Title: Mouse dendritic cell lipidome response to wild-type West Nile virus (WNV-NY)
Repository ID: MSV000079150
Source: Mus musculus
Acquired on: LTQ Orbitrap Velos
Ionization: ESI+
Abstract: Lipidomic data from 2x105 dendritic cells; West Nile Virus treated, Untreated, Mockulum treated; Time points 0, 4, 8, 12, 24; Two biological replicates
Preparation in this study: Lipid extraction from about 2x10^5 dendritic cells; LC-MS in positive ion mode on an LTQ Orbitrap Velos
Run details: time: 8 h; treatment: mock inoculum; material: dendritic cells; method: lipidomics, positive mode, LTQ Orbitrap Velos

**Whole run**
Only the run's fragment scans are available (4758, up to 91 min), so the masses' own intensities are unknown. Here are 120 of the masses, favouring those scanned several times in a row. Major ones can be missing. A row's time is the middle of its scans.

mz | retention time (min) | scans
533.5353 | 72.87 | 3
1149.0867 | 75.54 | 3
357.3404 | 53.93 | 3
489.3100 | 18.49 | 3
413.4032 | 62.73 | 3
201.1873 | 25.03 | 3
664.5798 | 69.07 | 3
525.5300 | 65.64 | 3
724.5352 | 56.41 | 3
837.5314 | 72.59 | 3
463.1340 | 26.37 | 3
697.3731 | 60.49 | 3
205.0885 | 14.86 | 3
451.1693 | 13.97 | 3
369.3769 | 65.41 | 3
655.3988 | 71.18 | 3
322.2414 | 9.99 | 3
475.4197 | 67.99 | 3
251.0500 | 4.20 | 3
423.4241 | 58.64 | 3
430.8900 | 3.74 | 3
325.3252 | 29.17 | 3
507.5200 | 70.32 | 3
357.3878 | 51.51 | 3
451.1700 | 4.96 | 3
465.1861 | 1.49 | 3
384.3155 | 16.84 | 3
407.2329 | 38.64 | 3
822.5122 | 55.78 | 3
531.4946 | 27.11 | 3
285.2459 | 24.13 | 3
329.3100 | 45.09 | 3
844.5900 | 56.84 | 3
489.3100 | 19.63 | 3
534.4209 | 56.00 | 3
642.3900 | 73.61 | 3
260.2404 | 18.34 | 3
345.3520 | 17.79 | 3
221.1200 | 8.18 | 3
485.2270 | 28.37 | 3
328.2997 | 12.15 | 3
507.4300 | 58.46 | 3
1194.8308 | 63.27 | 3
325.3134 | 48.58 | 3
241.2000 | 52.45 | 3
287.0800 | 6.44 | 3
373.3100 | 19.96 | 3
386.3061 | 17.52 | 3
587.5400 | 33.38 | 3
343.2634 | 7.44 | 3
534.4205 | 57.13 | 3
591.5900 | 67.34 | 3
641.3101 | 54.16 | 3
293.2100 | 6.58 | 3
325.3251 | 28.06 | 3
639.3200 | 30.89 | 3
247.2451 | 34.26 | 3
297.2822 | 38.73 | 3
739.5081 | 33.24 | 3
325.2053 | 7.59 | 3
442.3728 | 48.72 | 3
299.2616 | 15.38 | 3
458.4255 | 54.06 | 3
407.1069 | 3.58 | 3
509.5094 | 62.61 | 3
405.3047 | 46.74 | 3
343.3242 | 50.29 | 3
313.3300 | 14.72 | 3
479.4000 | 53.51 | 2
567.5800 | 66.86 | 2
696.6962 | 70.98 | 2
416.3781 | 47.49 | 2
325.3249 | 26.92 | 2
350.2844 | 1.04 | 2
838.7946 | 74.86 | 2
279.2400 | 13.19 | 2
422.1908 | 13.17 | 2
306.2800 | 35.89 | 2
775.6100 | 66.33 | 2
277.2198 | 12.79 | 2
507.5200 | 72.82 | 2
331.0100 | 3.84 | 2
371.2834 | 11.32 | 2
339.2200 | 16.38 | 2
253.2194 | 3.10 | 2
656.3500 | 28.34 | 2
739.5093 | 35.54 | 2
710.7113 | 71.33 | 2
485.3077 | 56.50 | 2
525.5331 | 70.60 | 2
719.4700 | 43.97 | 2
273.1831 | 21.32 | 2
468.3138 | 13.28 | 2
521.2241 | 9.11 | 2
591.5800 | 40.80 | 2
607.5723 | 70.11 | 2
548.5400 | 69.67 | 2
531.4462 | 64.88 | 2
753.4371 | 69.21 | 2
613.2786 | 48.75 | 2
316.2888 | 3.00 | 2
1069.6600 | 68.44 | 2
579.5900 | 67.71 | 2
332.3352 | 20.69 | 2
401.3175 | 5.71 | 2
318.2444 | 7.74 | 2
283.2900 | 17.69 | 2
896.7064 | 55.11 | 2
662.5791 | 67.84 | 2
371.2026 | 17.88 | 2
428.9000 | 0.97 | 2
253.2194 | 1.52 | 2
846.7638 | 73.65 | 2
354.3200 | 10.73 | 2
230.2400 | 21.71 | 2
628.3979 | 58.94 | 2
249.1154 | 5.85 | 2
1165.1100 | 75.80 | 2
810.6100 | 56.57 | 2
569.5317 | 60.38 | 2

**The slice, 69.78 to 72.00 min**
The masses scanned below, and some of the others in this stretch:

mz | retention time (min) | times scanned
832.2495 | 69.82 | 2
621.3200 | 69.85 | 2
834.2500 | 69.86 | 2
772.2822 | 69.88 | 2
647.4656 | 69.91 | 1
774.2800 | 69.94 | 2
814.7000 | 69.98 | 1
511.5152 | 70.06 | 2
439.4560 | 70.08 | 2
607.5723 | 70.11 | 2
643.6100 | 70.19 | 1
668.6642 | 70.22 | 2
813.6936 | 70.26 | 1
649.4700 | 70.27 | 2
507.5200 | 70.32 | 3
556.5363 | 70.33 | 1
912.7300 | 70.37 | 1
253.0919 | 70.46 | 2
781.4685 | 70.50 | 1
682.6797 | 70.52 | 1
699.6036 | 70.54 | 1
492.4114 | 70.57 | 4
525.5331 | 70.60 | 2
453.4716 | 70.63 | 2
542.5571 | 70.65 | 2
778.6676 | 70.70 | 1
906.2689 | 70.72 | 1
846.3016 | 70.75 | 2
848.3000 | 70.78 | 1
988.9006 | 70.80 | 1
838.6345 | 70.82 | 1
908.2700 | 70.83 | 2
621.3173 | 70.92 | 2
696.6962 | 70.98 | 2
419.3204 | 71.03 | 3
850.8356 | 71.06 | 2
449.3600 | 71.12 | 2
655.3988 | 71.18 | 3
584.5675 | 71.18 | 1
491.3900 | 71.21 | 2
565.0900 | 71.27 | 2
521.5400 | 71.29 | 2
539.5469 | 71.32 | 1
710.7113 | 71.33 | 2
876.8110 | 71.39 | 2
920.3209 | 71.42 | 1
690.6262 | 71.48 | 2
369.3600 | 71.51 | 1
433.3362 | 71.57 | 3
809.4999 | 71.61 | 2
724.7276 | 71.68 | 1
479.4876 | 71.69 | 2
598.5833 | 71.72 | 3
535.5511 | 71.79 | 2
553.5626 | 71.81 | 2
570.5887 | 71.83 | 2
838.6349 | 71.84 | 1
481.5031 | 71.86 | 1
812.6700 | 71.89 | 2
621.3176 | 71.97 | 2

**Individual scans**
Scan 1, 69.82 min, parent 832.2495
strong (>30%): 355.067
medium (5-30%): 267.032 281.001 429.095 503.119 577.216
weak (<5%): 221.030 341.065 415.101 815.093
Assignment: Likely siloxane background ion. This scan alone may not settle the call. Confidence 0.93.

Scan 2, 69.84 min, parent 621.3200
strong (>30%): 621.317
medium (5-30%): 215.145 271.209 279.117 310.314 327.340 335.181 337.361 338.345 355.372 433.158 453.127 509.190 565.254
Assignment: Likely formula C33H50O7P2 ([M+H]+, ion C33H51O7P2+). Confidence 0.91. Likely class: Benzene and substituted derivatives.

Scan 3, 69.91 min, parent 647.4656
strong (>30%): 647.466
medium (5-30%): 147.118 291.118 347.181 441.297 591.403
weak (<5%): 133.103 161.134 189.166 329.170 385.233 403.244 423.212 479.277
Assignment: Mass differences fit C4H8 to 591.403. [M+H]+ of C42H63O3P; a weak lead is Irgafos 168, CC(C)(C)c1ccc(OP(Oc2ccc(C(C)(C)C)cc2C(C)(C)C)Oc2ccc(C(C)(C)C)cc2C(C)(C)C)c(C(C)(C)C)c1 or something close to it. Confidence 0.61. Likely class: Benzene and substituted derivatives.
Possible structures for C42H63O3P [M+H]+ (probability): 0.32 Irgafos 168, CC(C)(C)c1ccc(OP(Oc2ccc(C(C)(C)C)cc2C(C)(C)C)Oc2ccc(C(C)(C)C)cc2C(C)(C)C)c(C(C)(C)C)c1; 0.04 tris(3,5-ditert-butylphenyl) phosphite, CC(C)(C)c1cc(OP(Oc2cc(C(C)(C)C)cc(C(C)(C)C)c2)Oc2cc(C(C)(C)C)cc(C(C)(C)C)c2)cc(C(C)(C)C)c1; 0.64 something else

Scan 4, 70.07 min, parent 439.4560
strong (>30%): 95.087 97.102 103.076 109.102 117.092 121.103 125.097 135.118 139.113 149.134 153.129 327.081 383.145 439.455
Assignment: Likely formula C29H58O2 ([M+H]+, ion C29H59O2+). Confidence 0.95. Likely class: Fatty Acyls.
Possible structures for C29H58O2 [M+H]+ (probability): 0.24 Methyl octacosanoate, CCCCCCCCCCCCCCCCCCCCCCCCCCCC(=O)OC; 0.04 ethyl heptacosanoate, CCCCCCCCCCCCCCCCCCCCCCCCCCC(=O)OCC; 0.04 pentyl tetracosanoate, CCCCCCCCCCCCCCCCCCCCCCCC(=O)OCCCCC; 0.68 something else

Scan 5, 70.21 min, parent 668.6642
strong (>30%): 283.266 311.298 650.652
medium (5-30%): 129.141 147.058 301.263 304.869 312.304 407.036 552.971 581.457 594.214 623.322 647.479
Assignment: Ion formula C42H86NO4+; adduct and structure open. Confidence 0.99.

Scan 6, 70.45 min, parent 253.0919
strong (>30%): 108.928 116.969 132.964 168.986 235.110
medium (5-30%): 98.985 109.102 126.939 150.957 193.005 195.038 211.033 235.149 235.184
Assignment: Not annotated.

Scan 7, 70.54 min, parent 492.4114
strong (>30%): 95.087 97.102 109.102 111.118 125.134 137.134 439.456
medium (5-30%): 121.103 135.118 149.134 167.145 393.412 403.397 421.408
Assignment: Fragments with one fitting formula: 137.134 C10H17+, 125.134 C9H17+, 111.118 C8H15+, 97.102 C7H13+, 95.087 C7H11+.

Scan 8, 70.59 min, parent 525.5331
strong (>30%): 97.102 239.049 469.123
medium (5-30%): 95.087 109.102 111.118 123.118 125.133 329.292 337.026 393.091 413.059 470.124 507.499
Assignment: Tentative composition C34H69O3+. This scan alone may not settle the call.

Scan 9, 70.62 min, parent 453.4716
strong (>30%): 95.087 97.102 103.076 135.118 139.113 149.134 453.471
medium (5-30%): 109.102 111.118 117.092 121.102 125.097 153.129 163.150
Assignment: [M+H]+ of C30H60O2; a weak lead is methyl nonacosanoate, CCCCCCCCCCCCCCCCCCCCCCCCCCCCC(=O)OC or something close to it. Confidence 0.51. Likely class: Fatty Acyls.
Possible structures for C30H60O2 [M+H]+ (probability): 0.37 methyl nonacosanoate, CCCCCCCCCCCCCCCCCCCCCCCCCCCCC(=O)OC; 0.06 ethyl octacosanoate, CCCCCCCCCCCCCCCCCCCCCCCCCCCC(=O)OCC; 0.04 Octyl docosanoate, CCCCCCCCCCCCCCCCCCCCCC(=O)OCCCCCCCC; 0.53 something else

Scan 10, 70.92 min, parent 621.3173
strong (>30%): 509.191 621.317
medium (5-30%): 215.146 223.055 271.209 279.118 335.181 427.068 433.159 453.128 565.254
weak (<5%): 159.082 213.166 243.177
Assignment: Likely formula C33H50O7P2 ([M+H]+, ion C33H51O7P2+). Confidence 0.96. Likely class: Benzene and substituted derivatives.

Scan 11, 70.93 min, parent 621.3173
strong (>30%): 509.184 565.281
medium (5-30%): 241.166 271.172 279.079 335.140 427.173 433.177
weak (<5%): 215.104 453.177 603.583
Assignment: Ion formula C33H51O7P2+; adduct and structure open. This scan alone may not settle the call.

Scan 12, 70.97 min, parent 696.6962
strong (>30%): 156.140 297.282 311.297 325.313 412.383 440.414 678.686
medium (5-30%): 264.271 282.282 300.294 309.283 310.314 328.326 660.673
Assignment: Mass differences fit H2O to 678.686, 2 H2O to 660.673. Ranked ion formulas (unconfirmed): C44H90NO4+ 0.74. The first would be C44H89NO4 as [M+H]+.

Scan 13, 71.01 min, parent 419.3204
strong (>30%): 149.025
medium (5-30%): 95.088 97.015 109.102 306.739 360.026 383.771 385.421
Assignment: Likely formula C26H42O4 ([M+H]+, ion C26H43O4+). Confidence 0.84. Likely class: Benzene and substituted derivatives.

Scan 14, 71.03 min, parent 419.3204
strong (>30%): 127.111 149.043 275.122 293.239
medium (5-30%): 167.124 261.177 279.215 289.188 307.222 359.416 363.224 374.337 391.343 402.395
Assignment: Ion formula C26H43O4+; adduct and structure open. This scan alone may not settle the call. Some main peaks are unassigned, so the spectrum may be mixed.

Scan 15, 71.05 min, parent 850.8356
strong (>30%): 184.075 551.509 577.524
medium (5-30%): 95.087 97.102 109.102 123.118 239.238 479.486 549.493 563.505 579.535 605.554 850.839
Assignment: Fragments with one fitting formula: 97.102 C7H13+.

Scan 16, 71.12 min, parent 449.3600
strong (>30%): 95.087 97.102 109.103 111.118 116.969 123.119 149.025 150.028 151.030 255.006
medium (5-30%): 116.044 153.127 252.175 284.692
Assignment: Fragments with one fitting formula: 123.119 C9H15+, 111.118 C8H15+, 109.103 C8H13+, 97.102 C7H13+, 95.087 C7H11+.

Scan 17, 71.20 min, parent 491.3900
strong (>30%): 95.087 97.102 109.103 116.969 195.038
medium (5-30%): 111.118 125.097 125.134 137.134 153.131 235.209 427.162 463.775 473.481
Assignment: Fragments with one fitting formula: 125.134 C9H17+, 111.118 C8H15+, 109.103 C8H13+, 97.102 C7H13+.

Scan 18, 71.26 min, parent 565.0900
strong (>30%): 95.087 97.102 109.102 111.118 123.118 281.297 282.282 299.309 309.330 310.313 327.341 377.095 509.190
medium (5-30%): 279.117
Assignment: Fragments with one fitting formula: 111.118 C8H15+, 97.102 C7H13+, 95.087 C7H11+.

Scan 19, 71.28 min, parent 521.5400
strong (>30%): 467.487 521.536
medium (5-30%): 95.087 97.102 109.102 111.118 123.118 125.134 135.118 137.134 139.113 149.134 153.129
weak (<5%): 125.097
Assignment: Fragments with one fitting formula: 125.134 C9H17+, 111.118 C8H15+, 97.102 C7H13+.

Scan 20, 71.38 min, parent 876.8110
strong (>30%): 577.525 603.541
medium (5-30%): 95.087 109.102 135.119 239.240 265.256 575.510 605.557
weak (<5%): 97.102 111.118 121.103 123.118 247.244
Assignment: Lipid: TG 52:2 (C55H102O6, [M+NH4]+).

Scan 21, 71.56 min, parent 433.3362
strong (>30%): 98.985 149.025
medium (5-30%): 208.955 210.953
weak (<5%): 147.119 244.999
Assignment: Tentative composition C27H45O4+. Some main peaks are unassigned, so the spectrum may be mixed.

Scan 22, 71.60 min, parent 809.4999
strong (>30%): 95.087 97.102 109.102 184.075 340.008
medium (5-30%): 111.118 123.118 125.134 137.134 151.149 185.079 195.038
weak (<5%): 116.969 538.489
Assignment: Fragments with one fitting formula: 125.134 C9H17+, 111.118 C8H15+, 97.102 C7H13+, 95.087 C7H11+.

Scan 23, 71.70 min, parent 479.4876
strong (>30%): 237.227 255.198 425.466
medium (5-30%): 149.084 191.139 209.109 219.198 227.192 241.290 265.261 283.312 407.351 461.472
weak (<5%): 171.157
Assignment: Tentative composition C32H63O2+. This scan alone may not settle the call. Some main peaks are unassigned, so the spectrum may be mixed.

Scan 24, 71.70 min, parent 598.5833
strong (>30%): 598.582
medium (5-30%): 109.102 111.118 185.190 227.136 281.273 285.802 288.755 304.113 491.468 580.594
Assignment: Tentative composition C37H76NO4+. This scan alone may not settle the call.

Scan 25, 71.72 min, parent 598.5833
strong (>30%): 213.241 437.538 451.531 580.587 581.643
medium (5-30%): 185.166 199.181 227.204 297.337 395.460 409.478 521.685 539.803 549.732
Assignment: Tentative composition C37H76NO4+. This scan alone may not settle the call.

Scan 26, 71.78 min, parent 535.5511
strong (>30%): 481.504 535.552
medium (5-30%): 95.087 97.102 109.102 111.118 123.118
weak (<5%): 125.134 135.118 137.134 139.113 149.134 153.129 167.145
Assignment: Tentative composition C36H71O2+. This scan alone may not settle the call. Confidence 0.79.
Possible structures for C36H70O2 [M+H]+ (probability): 0.04 octadecyl octadec-10-enoate, CCCCCCCC=CCCCCCCCCC(=O)OCCCCCCCCCCCCCCCCCC; 0.03 tetradecyl (Z)-docos-13-enoate, CCCCCCCCC=CCCCCCCCCCCCC(=O)OCCCCCCCCCCCCCC; 0.03 [(Z)-docos-13-enyl] tetradecanoate, CCCCCCCCC=CCCCCCCCCCCCCOC(=O)CCCCCCCCCCCCC; 0.90 something else

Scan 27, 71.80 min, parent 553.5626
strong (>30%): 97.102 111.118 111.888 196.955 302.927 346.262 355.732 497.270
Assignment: Tentative composition C36H73O3+. This ion alone may not settle the call.

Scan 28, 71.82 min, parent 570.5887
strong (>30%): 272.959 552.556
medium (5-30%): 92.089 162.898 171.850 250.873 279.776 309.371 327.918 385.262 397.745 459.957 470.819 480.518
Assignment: Tentative composition C36H76NO3+. This scan alone may not settle the call.

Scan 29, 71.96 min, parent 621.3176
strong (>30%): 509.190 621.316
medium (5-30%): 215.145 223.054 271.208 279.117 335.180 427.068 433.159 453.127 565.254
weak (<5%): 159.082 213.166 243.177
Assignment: Likely formula C33H50O7P2 ([M+H]+, ion C33H51O7P2+). Confidence 0.96. Likely class: Benzene and substituted derivatives.

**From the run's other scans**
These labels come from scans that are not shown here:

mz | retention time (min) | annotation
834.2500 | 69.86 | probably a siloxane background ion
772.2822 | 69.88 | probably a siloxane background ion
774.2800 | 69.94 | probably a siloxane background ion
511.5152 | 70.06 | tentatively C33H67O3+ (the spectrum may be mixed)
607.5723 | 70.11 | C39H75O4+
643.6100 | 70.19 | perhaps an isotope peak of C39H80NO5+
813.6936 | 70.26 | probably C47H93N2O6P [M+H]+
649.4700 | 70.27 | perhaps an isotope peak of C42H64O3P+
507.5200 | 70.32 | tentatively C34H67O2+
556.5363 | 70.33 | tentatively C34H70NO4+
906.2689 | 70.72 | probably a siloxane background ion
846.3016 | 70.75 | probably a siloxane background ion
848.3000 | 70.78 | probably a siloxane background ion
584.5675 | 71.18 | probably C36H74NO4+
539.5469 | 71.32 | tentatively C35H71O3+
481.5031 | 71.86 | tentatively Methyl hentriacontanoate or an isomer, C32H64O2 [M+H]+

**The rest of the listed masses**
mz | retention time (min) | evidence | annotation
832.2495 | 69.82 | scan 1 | probably a siloxane background ion
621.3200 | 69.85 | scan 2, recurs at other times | probably C33H50O7P2 [M+H]+ (perhaps background, or a peak's tail)
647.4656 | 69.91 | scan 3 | tentatively Irgafos 168 or an isomer, C42H63O3P [M+H]+, usually a lab contaminant
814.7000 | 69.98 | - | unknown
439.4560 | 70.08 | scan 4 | probably C29H58O2 [M+H]+
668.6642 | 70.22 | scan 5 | C42H86NO4+
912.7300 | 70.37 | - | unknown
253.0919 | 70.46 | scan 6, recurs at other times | unknown (perhaps background, or a peak's tail)
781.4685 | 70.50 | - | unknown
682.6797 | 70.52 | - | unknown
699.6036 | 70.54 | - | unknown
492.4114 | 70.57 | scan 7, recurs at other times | unknown (perhaps background, or a peak's tail)
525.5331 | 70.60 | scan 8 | tentatively C34H69O3+
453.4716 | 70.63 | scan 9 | tentatively methyl nonacosanoate or an isomer, C30H60O2 [M+H]+
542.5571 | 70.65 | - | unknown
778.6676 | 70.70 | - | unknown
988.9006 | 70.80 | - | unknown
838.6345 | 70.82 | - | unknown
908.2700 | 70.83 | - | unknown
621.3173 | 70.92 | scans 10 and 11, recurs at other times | probably C33H50O7P2 [M+H]+ (perhaps background, or a peak's tail)
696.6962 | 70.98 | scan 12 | unknown
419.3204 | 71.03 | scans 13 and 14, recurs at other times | probably C26H42O4 [M+H]+ (perhaps background, or a peak's tail)
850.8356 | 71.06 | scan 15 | unknown
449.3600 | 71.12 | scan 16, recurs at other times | unknown (perhaps background, or a peak's tail)
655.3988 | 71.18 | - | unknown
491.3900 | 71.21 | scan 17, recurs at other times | unknown (perhaps background, or a peak's tail)
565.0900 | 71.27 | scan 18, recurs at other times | unknown (perhaps background, or a peak's tail)
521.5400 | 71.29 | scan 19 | unknown
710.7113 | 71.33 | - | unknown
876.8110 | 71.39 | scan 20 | TG 52:2, C55H102O6 [M+NH4]+
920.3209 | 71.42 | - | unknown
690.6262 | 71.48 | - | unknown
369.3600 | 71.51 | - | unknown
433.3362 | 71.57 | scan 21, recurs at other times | tentatively C27H45O4+ (the spectrum may be mixed) (perhaps background, or a peak's tail)
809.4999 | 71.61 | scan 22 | unknown
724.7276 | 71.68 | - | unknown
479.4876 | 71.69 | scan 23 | tentatively C32H63O2+ (the spectrum may be mixed)
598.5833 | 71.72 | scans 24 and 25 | tentatively C37H76NO4+
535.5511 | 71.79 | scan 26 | tentatively C36H71O2+
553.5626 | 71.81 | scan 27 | tentatively C36H73O3+
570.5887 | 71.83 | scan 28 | tentatively C36H76NO3+
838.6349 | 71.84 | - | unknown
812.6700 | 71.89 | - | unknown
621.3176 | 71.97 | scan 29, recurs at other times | probably C33H50O7P2 [M+H]+ (perhaps background, or a peak's tail)